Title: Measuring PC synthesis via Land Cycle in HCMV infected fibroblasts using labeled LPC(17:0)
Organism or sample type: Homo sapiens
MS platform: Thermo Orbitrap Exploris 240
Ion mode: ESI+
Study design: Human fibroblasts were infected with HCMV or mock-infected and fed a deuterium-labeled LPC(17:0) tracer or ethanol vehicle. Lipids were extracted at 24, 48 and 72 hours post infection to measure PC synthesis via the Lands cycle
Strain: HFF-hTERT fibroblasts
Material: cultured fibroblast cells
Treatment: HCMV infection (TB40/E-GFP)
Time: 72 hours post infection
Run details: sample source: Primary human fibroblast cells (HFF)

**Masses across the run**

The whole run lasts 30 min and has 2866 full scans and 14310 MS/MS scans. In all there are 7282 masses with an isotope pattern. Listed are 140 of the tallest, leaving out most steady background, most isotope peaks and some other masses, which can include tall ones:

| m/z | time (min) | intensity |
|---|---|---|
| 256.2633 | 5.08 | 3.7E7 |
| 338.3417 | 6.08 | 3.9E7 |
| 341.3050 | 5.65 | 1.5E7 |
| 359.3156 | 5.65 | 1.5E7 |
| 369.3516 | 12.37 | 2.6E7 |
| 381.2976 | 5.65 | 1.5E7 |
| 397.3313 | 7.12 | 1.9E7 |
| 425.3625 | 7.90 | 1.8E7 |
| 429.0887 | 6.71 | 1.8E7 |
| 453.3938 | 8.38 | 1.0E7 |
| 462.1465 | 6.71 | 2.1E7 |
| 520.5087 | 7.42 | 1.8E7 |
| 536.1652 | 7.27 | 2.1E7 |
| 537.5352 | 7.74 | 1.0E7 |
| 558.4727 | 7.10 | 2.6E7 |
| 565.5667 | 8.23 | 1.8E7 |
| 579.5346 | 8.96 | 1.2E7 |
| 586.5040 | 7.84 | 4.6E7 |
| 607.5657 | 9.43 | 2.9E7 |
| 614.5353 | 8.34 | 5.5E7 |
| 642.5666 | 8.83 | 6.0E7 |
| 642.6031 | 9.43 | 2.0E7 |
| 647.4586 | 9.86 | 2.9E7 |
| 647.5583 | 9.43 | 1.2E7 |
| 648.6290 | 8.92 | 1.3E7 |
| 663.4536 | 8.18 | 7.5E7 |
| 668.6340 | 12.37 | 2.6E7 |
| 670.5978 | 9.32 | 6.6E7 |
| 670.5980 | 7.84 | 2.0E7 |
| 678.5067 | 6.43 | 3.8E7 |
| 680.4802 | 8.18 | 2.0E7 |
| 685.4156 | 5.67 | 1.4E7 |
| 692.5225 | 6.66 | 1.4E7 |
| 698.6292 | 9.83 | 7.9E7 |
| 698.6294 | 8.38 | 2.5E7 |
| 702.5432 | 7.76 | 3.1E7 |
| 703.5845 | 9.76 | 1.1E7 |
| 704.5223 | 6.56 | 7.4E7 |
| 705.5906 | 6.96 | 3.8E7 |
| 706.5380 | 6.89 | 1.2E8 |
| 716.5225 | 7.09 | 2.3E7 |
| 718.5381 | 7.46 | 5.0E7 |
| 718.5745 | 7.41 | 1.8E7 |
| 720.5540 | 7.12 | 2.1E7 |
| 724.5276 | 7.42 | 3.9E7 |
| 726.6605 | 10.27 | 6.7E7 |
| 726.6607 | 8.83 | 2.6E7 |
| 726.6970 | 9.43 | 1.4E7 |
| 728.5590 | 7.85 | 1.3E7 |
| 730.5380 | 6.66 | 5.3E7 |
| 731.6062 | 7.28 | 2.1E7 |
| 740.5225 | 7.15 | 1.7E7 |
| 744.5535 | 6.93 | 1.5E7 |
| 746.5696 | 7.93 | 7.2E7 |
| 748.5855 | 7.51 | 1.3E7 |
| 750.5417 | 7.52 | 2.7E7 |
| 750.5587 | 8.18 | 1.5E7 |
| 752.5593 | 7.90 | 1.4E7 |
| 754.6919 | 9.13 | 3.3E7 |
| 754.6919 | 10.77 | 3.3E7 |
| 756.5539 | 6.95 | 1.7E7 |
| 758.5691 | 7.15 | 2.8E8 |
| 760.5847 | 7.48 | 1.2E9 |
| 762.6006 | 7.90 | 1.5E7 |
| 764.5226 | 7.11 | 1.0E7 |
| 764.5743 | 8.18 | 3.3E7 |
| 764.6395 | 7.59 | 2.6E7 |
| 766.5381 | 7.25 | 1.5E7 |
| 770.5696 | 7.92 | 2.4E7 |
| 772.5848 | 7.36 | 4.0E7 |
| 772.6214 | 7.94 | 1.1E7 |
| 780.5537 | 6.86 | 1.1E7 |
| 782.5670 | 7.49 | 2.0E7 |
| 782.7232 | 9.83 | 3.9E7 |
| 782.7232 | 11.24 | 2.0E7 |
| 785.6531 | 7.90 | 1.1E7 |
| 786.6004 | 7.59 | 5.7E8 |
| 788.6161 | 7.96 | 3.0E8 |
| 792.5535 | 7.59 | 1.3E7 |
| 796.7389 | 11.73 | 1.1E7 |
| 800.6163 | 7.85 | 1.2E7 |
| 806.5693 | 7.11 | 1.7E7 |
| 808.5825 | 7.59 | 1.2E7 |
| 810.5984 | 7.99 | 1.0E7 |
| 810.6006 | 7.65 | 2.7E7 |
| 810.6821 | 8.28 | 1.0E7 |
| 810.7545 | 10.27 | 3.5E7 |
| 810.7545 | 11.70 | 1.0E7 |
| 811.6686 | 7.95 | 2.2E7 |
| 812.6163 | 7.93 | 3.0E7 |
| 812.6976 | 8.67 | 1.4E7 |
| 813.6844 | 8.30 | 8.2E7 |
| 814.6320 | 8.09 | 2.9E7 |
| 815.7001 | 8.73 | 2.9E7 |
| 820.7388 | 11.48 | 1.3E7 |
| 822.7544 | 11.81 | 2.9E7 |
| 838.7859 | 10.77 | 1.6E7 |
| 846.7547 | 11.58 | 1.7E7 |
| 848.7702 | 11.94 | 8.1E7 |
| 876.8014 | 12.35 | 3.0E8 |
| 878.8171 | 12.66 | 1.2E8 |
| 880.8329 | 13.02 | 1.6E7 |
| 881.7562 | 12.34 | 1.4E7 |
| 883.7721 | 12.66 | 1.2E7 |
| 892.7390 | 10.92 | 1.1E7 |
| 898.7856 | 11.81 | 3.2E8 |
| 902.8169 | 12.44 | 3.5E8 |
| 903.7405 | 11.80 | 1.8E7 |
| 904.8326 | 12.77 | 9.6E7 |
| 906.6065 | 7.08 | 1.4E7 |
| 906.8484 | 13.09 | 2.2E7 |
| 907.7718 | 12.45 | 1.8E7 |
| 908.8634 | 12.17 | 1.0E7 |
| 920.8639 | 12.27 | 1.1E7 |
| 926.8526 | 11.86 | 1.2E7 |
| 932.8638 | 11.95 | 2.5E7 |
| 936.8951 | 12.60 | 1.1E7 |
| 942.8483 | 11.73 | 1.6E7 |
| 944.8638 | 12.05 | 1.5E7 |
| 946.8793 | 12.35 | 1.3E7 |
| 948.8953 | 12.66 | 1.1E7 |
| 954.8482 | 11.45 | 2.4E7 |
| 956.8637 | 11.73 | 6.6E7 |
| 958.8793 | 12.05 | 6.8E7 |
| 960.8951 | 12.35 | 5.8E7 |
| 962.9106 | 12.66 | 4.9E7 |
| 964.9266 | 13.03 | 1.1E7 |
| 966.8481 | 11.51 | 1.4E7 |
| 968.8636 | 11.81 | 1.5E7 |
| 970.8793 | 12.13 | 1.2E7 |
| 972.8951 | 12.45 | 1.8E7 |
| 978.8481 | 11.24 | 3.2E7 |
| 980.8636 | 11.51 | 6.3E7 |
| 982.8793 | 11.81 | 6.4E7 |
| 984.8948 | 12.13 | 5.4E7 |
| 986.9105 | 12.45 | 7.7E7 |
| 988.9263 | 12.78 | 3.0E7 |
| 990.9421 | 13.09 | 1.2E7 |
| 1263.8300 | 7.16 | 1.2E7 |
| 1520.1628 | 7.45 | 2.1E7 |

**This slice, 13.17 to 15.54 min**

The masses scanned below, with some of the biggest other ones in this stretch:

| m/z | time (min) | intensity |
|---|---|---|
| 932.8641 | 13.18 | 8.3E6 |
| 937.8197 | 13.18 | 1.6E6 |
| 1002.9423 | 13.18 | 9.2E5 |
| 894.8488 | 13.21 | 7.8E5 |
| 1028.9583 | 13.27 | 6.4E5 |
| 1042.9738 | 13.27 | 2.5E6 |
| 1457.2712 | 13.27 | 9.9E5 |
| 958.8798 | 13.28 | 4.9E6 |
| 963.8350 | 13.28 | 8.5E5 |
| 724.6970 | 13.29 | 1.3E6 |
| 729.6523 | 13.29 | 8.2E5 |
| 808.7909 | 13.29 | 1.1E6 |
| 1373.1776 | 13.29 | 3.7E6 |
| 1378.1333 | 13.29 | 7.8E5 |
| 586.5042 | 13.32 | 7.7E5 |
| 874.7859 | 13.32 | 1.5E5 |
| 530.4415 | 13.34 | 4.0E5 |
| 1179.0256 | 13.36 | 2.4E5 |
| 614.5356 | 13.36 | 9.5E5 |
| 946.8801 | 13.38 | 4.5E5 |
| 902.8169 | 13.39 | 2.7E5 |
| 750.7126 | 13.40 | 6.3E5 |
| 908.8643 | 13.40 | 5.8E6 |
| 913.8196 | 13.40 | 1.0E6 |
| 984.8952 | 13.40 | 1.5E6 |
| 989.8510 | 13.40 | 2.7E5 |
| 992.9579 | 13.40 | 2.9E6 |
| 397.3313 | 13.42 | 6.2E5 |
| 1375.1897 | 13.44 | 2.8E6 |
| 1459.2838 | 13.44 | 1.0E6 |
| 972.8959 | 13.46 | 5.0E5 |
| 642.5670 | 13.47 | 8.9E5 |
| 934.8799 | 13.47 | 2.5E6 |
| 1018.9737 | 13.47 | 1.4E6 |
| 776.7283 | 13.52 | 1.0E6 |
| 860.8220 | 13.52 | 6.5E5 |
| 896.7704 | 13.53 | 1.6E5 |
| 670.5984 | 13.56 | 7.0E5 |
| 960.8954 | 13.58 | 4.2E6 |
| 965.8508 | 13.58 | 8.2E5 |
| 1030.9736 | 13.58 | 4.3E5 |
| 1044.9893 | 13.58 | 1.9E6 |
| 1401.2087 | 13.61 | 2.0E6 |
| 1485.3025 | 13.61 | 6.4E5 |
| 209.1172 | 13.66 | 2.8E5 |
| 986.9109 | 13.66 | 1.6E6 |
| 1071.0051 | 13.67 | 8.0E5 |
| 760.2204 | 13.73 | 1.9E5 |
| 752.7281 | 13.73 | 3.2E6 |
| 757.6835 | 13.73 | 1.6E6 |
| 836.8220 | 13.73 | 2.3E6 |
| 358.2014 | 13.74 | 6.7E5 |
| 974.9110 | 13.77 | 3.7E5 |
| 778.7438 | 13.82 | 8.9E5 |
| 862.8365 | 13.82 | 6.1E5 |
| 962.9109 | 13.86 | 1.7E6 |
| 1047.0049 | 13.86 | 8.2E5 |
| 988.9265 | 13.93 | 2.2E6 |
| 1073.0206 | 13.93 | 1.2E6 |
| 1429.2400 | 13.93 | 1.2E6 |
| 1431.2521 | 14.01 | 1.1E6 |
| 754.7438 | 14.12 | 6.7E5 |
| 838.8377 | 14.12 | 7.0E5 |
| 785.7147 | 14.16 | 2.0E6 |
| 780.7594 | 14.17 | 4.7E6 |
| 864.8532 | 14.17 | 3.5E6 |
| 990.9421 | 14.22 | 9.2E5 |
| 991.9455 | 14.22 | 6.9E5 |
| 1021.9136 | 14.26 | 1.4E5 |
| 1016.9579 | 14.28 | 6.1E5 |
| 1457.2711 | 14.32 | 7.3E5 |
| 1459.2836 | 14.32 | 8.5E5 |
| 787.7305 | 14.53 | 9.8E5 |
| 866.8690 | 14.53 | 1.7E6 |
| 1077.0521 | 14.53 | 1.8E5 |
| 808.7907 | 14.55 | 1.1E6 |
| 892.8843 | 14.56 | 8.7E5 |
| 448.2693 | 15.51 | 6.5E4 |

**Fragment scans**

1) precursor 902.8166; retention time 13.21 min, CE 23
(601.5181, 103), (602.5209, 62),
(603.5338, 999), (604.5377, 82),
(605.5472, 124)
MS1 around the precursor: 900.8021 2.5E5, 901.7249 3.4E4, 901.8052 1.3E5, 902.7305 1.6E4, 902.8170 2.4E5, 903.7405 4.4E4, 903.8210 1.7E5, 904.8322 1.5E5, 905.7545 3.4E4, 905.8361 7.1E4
Level 3: TG 54:3 | C57H104O6 | [M+NH4]+.
Peak assignments: 601.5181 = C39H69O4+ | 603.5338 = C39H71O4+

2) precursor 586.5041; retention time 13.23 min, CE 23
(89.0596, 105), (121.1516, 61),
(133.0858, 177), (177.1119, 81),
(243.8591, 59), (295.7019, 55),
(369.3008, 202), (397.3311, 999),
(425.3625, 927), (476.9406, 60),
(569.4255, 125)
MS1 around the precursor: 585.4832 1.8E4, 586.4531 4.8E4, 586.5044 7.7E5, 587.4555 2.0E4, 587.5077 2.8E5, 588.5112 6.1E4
Best ion formula, uncertain: C34H68NO6+.
Peak assignments: 369.3008 = C22H41O4+ | 397.3311 = C24H45O4+ | 425.3625 = C26H49O4+

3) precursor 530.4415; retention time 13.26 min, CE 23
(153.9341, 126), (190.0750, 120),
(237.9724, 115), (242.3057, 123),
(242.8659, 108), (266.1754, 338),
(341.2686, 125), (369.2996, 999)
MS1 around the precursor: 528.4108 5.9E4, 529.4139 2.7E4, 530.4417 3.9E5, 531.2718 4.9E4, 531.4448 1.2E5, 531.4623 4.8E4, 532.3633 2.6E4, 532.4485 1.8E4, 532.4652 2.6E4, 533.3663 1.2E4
The ion is C30H60NO6+.
Peak assignments: 266.1754 = C15H24NO3+ | 341.2686 = C20H37O4+ | 369.2996 = C22H41O4+

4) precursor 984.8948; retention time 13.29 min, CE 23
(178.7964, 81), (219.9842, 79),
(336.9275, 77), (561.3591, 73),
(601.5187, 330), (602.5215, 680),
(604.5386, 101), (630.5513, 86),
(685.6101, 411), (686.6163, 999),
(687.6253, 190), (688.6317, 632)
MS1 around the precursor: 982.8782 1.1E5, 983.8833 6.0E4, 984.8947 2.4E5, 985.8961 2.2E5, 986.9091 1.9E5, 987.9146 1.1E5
triacylglycerol; TG 60:4; C63H114O6; [M+NH4]+.
Peak assignments: 601.5187 = C39H69O4+

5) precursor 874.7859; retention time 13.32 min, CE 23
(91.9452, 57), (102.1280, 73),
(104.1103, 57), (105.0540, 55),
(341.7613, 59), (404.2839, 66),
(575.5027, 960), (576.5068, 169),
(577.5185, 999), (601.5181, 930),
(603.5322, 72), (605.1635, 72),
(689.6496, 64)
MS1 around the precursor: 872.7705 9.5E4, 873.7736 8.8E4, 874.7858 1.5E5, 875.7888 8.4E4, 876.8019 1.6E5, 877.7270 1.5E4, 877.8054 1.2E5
triacylglycerol; TG 52:3; C55H100O6; [M+NH4]+.
Peak assignments: 102.1280 = C6H16N+ | 105.0540 = C4H9O3+ | 575.5027 = C37H67O4+ | 577.5185 = C37H69O4+ | 601.5181 = C39H69O4+

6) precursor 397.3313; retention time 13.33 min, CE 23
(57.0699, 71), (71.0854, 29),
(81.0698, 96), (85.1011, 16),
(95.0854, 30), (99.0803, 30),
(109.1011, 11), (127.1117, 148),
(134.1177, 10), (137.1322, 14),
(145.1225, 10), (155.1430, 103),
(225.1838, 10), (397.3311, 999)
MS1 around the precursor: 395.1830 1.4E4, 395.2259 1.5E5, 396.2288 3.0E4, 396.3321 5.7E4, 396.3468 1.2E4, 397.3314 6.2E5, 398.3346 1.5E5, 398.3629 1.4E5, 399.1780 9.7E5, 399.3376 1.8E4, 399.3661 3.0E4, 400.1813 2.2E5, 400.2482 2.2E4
The ion is C24H45O4+. Likely class: Fatty Acyls. May be an in-source fragment.
Peak assignments: 57.0699 = C4H9+ | 71.0854 = C5H11+ | 81.0698 = C6H9+ | 85.1011 = C6H13+ | 95.0854 = C7H11+ | 99.0803 = C6H11O+ | 109.1011 = C8H13+ | 127.1117 = C8H15O+ | 137.1322 = C10H17+ | 145.1225 = C8H17O2+ | 155.1430 = C10H19O+ | 397.3311 = precursor

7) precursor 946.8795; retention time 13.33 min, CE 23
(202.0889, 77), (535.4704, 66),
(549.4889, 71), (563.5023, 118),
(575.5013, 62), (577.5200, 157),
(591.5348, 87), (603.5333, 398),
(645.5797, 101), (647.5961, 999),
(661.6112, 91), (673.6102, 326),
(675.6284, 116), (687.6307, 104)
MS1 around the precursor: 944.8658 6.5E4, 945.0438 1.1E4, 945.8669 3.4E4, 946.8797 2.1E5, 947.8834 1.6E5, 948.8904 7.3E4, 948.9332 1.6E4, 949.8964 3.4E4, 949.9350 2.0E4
[M+NH4]+ of TG 57:2, C60H112O6 (rule-based lipid annotation).
Peak assignments: 535.4704 = C34H63O4+ | 549.4889 = C35H65O4+ | 563.5023 = C36H67O4+ | 577.5200 = C37H69O4+ | 591.5348 = C38H71O4+ | 603.5333 = C39H71O4+ | 645.5797 = C42H77O4+ | 647.5961 = C42H79O4+ | 661.6112 = C43H81O4+ | 675.6284 = C44H83O4+

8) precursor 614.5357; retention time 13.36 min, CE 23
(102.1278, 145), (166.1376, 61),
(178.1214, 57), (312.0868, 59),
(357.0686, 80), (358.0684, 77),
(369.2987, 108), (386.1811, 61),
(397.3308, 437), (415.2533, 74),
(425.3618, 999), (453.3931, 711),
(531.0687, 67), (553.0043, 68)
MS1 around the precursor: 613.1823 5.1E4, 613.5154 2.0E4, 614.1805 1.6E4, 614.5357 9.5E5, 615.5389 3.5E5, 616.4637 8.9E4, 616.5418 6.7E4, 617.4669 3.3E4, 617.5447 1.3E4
C36H72NO6+; most likely C36H68O6 as [M+NH4]+. No structure assigned. Likely class: Glycerolipids.
Peak assignments: 369.2987 = C22H41O4+ | 397.3308 = C24H45O4+ | 425.3618 = C26H49O4+ | 453.3931 = C28H53O4+

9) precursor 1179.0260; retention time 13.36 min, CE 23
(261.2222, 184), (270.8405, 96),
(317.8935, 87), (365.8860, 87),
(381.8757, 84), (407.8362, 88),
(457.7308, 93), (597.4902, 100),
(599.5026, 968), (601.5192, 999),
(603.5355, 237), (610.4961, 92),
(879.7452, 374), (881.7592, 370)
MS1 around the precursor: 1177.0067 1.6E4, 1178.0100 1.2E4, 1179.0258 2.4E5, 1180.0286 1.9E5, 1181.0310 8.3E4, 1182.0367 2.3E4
Best ion formula, uncertain: C75H136NO8+. The call may need more than this one scan. Much of the strong signal is not assigned to this ion.

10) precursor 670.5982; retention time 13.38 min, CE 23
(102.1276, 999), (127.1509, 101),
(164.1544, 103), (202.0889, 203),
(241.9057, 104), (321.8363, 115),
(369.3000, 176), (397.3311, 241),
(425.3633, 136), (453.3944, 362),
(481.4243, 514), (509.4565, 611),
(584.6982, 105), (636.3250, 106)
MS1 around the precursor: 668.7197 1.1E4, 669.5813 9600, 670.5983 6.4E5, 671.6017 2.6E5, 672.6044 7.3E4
The ion is C40H80NO6+. Likely class: Glycerolipids.
Peak assignments: 369.3000 = C22H41O4+ | 397.3311 = C24H45O4+ | 425.3633 = C26H49O4+ | 453.3944 = C28H53O4+ | 481.4243 = C30H57O4+ | 509.4565 = C32H61O4+

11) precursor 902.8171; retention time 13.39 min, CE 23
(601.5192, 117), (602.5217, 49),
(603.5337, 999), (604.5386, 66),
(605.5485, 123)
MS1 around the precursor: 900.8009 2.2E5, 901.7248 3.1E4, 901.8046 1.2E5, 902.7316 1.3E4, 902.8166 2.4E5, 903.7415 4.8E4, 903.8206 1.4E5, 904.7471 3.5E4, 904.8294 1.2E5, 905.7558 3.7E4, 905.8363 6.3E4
triacylglycerol; TG 54:3; C57H104O6; [M+NH4]+.
Peak assignments: 601.5192 = C39H69O4+ | 603.5337 = C39H71O4+ | 605.5485 = C39H73O4+

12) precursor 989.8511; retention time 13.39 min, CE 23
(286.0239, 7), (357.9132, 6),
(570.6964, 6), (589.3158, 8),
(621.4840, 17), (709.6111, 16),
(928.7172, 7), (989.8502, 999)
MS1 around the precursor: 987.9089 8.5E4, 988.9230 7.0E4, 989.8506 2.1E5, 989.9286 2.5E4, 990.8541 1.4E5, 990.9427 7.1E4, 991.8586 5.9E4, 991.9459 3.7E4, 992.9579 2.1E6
Appears at about the same time as scan 4, and together they fit one molecule, C63H114O6, as [M+NH4]+ there and [M+Na]+ here. That would make the ion C63H114NaO6+.

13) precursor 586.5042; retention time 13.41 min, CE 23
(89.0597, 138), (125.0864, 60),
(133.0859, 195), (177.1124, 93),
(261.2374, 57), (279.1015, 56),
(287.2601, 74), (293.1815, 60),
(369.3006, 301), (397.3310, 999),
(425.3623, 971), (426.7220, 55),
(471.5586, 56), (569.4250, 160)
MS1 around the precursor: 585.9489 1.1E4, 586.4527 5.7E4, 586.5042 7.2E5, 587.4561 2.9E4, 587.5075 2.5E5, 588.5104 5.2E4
Best ion formula, uncertain: C34H68NO6+.
Peak assignments: 369.3006 = C22H41O4+ | 397.3310 = C24H45O4+ | 425.3623 = C26H49O4+

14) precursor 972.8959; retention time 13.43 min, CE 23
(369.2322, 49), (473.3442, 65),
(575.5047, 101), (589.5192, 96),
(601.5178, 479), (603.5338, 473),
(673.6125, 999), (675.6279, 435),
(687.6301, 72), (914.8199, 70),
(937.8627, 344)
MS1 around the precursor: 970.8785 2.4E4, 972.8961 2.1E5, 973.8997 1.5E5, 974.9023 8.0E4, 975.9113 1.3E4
Best ion formula, uncertain: C62H118NO6+.
Peak assignments: 575.5047 = C37H67O4+ | 589.5192 = C38H69O4+ | 601.5178 = C39H69O4+ | 603.5338 = C39H71O4+ | 673.6125 = C44H81O4+ | 675.6279 = C44H83O4+ | 687.6301 = C45H83O4+

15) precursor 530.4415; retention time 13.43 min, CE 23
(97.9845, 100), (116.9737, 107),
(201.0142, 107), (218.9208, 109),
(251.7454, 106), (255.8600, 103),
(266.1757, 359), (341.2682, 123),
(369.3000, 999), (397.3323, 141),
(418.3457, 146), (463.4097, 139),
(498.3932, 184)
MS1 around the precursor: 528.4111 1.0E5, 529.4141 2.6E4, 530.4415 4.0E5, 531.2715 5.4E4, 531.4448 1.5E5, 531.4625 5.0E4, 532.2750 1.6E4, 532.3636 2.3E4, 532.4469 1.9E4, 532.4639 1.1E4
The ion is C30H60NO6+.
Peak assignments: 266.1757 = C15H24NO3+ | 341.2682 = C20H37O4+ | 369.3000 = C22H41O4+

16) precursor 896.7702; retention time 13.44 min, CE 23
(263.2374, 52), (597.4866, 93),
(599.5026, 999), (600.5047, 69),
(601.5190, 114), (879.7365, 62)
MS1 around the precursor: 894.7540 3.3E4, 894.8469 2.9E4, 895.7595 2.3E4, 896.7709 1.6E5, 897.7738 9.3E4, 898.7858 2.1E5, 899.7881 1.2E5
triacylglycerol; TG 54:6; C57H98O6; [M+NH4]+.
Peak assignments: 263.2374 = C18H31O+ | 597.4866 = C39H65O4+ | 599.5026 = C39H67O4+ | 601.5190 = C39H69O4+

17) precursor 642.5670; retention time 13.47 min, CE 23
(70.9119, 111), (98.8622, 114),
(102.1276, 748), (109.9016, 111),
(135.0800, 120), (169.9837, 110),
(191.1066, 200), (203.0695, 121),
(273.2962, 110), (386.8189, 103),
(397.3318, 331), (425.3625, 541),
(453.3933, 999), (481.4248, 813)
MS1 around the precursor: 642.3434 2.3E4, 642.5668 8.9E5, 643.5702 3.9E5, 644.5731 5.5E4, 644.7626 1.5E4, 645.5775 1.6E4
The ion is C38H76NO6+. Likely class: Glycerolipids.
Peak assignments: 135.0800 = C9H11O+ | 191.1066 = C12H15O2+ | 397.3318 = C24H45O4+ | 425.3625 = C26H49O4+ | 453.3933 = C28H53O4+ | 481.4248 = C30H57O4+

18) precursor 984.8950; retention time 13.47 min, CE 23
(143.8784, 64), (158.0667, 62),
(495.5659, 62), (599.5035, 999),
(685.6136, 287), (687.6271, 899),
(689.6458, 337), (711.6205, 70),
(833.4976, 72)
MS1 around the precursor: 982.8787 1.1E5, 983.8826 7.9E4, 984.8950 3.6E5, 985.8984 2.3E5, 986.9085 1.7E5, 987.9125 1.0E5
triacylglycerol; TG 60:4; C63H114O6; [M+NH4]+.
Peak assignments: 599.5035 = C39H67O4+ | 685.6136 = C45H81O4+ | 687.6271 = C45H83O4+ | 689.6458 = C45H85O4+

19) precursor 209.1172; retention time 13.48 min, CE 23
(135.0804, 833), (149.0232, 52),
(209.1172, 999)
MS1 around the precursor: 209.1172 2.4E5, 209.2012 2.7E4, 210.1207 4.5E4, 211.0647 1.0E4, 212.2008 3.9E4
The ion is C12H17O3+.
Peak assignments: 135.0804 = C9H11O+ (loss of C3H6O2) | 209.1172 = precursor

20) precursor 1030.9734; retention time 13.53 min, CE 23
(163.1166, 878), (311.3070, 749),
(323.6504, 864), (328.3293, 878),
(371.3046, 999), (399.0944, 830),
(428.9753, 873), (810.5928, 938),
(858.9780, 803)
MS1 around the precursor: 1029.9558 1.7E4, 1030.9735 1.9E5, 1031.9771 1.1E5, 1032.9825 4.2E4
Best ion formula, uncertain: C66H128NO6+. Much of the strong signal is not assigned to this ion.

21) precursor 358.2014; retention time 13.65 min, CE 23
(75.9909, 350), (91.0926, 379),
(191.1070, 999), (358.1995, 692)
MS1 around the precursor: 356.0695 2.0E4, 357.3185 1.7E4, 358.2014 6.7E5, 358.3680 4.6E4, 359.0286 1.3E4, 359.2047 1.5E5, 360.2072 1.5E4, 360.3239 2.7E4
The ion is C21H28NO4+.
Peak assignments: 191.1070 = C12H15O2+ | 358.1995 = precursor

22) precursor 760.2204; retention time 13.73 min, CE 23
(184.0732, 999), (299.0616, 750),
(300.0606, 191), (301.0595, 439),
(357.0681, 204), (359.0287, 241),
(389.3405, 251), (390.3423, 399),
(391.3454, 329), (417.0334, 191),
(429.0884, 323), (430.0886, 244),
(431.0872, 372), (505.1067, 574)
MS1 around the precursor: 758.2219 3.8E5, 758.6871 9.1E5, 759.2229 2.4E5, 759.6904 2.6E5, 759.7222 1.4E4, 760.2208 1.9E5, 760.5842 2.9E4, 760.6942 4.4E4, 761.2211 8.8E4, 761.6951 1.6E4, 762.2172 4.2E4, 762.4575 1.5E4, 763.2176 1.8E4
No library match. Formula: undetermined. The spectrum may be mixed.

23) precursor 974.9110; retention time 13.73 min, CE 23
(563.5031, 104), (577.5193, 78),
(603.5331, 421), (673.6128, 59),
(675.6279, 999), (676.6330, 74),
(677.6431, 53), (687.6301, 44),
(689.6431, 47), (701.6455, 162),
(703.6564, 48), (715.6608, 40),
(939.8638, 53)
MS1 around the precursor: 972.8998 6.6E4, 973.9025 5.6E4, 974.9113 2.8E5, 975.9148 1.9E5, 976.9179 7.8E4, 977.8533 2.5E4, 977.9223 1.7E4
Level 3: TG 59:2 | C62H116O6 | [M+NH4]+. Only the total of carbons and double bonds is known.
Peak assignments: 563.5031 = C36H67O4+ | 577.5193 = C37H69O4+ | 603.5331 = C39H71O4+ | 673.6128 = C44H81O4+ | 675.6279 = C44H83O4+ | 677.6431 = C44H85O4+ | 687.6301 = C45H83O4+ | 689.6431 = C45H85O4+ | 701.6455 = C46H85O4+ | 715.6608 = C47H87O4+

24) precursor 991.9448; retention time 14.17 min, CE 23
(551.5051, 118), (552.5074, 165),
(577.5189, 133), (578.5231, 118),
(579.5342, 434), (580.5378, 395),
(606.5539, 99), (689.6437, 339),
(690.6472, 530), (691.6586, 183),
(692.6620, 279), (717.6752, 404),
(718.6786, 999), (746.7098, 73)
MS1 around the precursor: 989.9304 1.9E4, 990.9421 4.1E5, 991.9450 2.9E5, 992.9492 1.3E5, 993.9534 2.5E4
The ion is C63H124NO6+. The selected precursor is its M+1 isotope peak.

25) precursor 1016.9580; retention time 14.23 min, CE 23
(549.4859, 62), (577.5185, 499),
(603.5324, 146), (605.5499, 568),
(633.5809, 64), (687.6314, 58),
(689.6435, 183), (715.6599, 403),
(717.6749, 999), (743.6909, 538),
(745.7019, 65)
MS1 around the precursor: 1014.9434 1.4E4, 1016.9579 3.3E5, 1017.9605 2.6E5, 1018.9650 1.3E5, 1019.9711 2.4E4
Lipid: TG 62:2 (C65H122O6, [M+NH4]+). Only the total of carbons and double bonds is known.
Peak assignments: 577.5185 = C37H69O4+ | 605.5499 = C39H73O4+ | 633.5809 = C41H77O4+ | 689.6435 = C45H85O4+ | 715.6599 = C47H87O4+ | 717.6749 = C47H89O4+ | 743.6909 = C49H91O4+

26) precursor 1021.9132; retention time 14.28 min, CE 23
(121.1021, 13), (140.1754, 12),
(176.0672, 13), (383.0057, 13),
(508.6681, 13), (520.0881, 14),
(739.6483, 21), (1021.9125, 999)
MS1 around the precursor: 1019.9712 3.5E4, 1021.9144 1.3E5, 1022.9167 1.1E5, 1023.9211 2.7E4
Elutes with scan 25, and the two masses fit one molecule, C65H122O6, as [M+NH4]+ there and [M+Na]+ here. So this ion is probably C65H122NaO6+.

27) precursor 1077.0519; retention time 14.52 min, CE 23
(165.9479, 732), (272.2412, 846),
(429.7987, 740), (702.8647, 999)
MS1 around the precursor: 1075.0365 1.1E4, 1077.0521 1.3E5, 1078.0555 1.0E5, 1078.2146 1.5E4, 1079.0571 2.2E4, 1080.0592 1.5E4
Best ion formula, uncertain: C69H138NO6+. Much of the strong signal is not assigned to this ion.

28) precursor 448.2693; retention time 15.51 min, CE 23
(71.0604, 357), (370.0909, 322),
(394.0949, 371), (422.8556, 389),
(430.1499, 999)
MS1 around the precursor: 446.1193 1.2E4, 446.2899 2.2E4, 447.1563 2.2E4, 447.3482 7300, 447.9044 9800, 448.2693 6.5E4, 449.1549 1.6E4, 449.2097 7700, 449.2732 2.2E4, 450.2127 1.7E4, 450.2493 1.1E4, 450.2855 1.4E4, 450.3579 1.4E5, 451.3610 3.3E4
Best ion formula, uncertain: C25H38NO6+. Much of the strong signal is not assigned to this ion.

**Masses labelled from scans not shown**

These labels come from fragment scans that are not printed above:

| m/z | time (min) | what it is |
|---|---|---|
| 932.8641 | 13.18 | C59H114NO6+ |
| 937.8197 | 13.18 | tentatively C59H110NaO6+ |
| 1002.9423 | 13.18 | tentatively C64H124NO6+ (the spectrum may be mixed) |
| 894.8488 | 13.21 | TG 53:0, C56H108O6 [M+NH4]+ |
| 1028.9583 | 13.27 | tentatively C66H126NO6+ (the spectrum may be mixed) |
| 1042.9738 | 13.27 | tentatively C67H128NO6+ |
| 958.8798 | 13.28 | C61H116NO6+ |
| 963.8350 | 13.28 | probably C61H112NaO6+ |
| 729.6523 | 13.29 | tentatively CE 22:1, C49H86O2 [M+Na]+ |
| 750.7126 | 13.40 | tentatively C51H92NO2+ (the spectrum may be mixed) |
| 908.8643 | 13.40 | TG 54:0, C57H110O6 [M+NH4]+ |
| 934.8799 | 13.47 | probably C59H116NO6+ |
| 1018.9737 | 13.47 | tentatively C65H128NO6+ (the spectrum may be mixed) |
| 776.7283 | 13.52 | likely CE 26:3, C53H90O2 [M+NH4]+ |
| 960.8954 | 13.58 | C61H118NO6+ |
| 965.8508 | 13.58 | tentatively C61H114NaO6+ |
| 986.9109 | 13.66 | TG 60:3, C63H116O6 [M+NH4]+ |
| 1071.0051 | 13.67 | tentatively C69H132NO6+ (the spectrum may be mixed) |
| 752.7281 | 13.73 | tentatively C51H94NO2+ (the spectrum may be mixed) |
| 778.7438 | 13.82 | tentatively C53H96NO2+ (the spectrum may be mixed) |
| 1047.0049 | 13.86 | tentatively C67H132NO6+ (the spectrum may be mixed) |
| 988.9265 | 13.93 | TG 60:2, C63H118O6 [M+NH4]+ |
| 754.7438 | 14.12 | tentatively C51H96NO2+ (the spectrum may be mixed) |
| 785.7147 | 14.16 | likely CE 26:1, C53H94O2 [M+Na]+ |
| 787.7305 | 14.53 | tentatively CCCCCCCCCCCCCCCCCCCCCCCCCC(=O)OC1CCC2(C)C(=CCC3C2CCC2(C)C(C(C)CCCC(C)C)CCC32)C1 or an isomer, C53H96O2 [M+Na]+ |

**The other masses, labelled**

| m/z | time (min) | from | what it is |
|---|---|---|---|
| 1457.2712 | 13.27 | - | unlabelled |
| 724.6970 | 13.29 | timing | probably [M+NH4]+ of the molecule that gives 729.6523 (tentatively CE 22:1) |
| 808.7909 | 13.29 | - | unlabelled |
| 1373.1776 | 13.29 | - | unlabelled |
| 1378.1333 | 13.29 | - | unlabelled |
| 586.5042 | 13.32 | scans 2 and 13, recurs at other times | tentatively C34H68NO6+ (perhaps background, or a peak's tail) |
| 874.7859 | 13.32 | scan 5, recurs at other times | TG 52:3, C55H100O6 [M+NH4]+ (perhaps background, or a peak's tail) |
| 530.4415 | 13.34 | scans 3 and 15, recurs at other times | C30H60NO6+ (perhaps background, or a peak's tail) |
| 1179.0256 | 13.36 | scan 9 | tentatively C75H136NO8+ (the spectrum may be mixed) |
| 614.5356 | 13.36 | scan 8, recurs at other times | probably C36H68O6 [M+NH4]+ (perhaps background, or a peak's tail) |
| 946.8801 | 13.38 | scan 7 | TG 57:2, C60H112O6 [M+NH4]+ |
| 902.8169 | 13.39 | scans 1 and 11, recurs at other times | TG 54:3, C57H104O6 [M+NH4]+ (perhaps background, or a peak's tail) |
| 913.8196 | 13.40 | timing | probably [M+Na]+ of the molecule that gives 908.8643 (TG 54:0) |
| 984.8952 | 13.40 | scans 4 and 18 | TG 60:4, C63H114O6 [M+NH4]+ |
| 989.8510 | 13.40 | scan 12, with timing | probably [M+Na]+ of the molecule that gives 984.8952 (TG 60:4) |
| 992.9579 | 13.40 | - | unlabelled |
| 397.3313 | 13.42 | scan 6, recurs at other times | C24H45O4+ (perhaps background, or a peak's tail) |
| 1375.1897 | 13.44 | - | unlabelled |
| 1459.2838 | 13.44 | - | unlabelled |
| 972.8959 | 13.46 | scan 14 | tentatively C62H118NO6+ |
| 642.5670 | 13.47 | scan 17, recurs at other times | C38H76NO6+ (perhaps background, or a peak's tail) |
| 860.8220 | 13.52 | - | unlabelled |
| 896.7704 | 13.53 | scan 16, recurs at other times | TG 54:6, C57H98O6 [M+NH4]+ (perhaps background, or a peak's tail) |
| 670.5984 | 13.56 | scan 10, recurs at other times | C40H80NO6+ (perhaps background, or a peak's tail) |
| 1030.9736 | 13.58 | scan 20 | tentatively C66H128NO6+ (the spectrum may be mixed) |
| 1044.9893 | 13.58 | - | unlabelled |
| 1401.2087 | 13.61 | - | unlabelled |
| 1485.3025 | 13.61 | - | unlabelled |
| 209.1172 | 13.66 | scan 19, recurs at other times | C12H17O3+ (perhaps background, or a peak's tail) |
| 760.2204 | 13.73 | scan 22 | unlabelled |
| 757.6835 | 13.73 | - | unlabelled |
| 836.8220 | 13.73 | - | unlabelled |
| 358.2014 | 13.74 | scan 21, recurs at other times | C21H28NO4+ (perhaps background, or a peak's tail) |
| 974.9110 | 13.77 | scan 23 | TG 59:2, C62H116O6 [M+NH4]+ |
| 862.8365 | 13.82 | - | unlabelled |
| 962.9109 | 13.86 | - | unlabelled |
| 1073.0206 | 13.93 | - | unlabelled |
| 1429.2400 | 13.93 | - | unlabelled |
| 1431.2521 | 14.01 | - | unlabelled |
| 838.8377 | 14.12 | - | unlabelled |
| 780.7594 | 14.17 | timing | probably [M+NH4]+ of the molecule that gives 785.7147 (likely CE 26:1) |
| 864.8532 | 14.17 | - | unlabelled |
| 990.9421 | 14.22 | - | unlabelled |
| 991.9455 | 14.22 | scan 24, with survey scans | probably an isotope peak of 990.9421 |
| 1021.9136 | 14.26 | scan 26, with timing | probably [M+Na]+ of the molecule that gives 1016.9579 (TG 62:2) |
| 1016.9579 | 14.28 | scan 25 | TG 62:2, C65H122O6 [M+NH4]+ |
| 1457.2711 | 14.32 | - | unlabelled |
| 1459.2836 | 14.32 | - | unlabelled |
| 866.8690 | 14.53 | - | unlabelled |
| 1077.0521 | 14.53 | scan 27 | tentatively C69H138NO6+ (the spectrum may be mixed) |
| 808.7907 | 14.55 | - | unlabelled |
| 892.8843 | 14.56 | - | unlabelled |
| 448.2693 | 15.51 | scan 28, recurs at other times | tentatively C25H38NO6+ (the spectrum may be mixed) (perhaps background, or a peak's tail) |

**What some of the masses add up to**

- At 13.29 min, 2 masses probably come from one molecule, tentatively CE 22:1 (C49H86O2): 729.6523 [M+Na]+ and 724.6970 [M+NH4]+.
- At 13.40 min, 2 masses probably come from one molecule, TG 60:4 (C63H114O6): 984.8952 [M+NH4]+ and 989.8510 [M+Na]+.
- At 13.40 min, 2 masses probably come from one molecule, TG 54:0 (C57H110O6): 908.8643 [M+NH4]+ and 913.8196 [M+Na]+.
- At 14.16 min, 2 masses probably come from one molecule, likely CE 26:1 (C53H94O2): 785.7147 [M+Na]+ and 780.7594 [M+NH4]+.
- At 14.28 min, 2 masses probably come from one molecule, TG 62:2 (C65H122O6): 1016.9579 [M+NH4]+ and 1021.9136 [M+Na]+.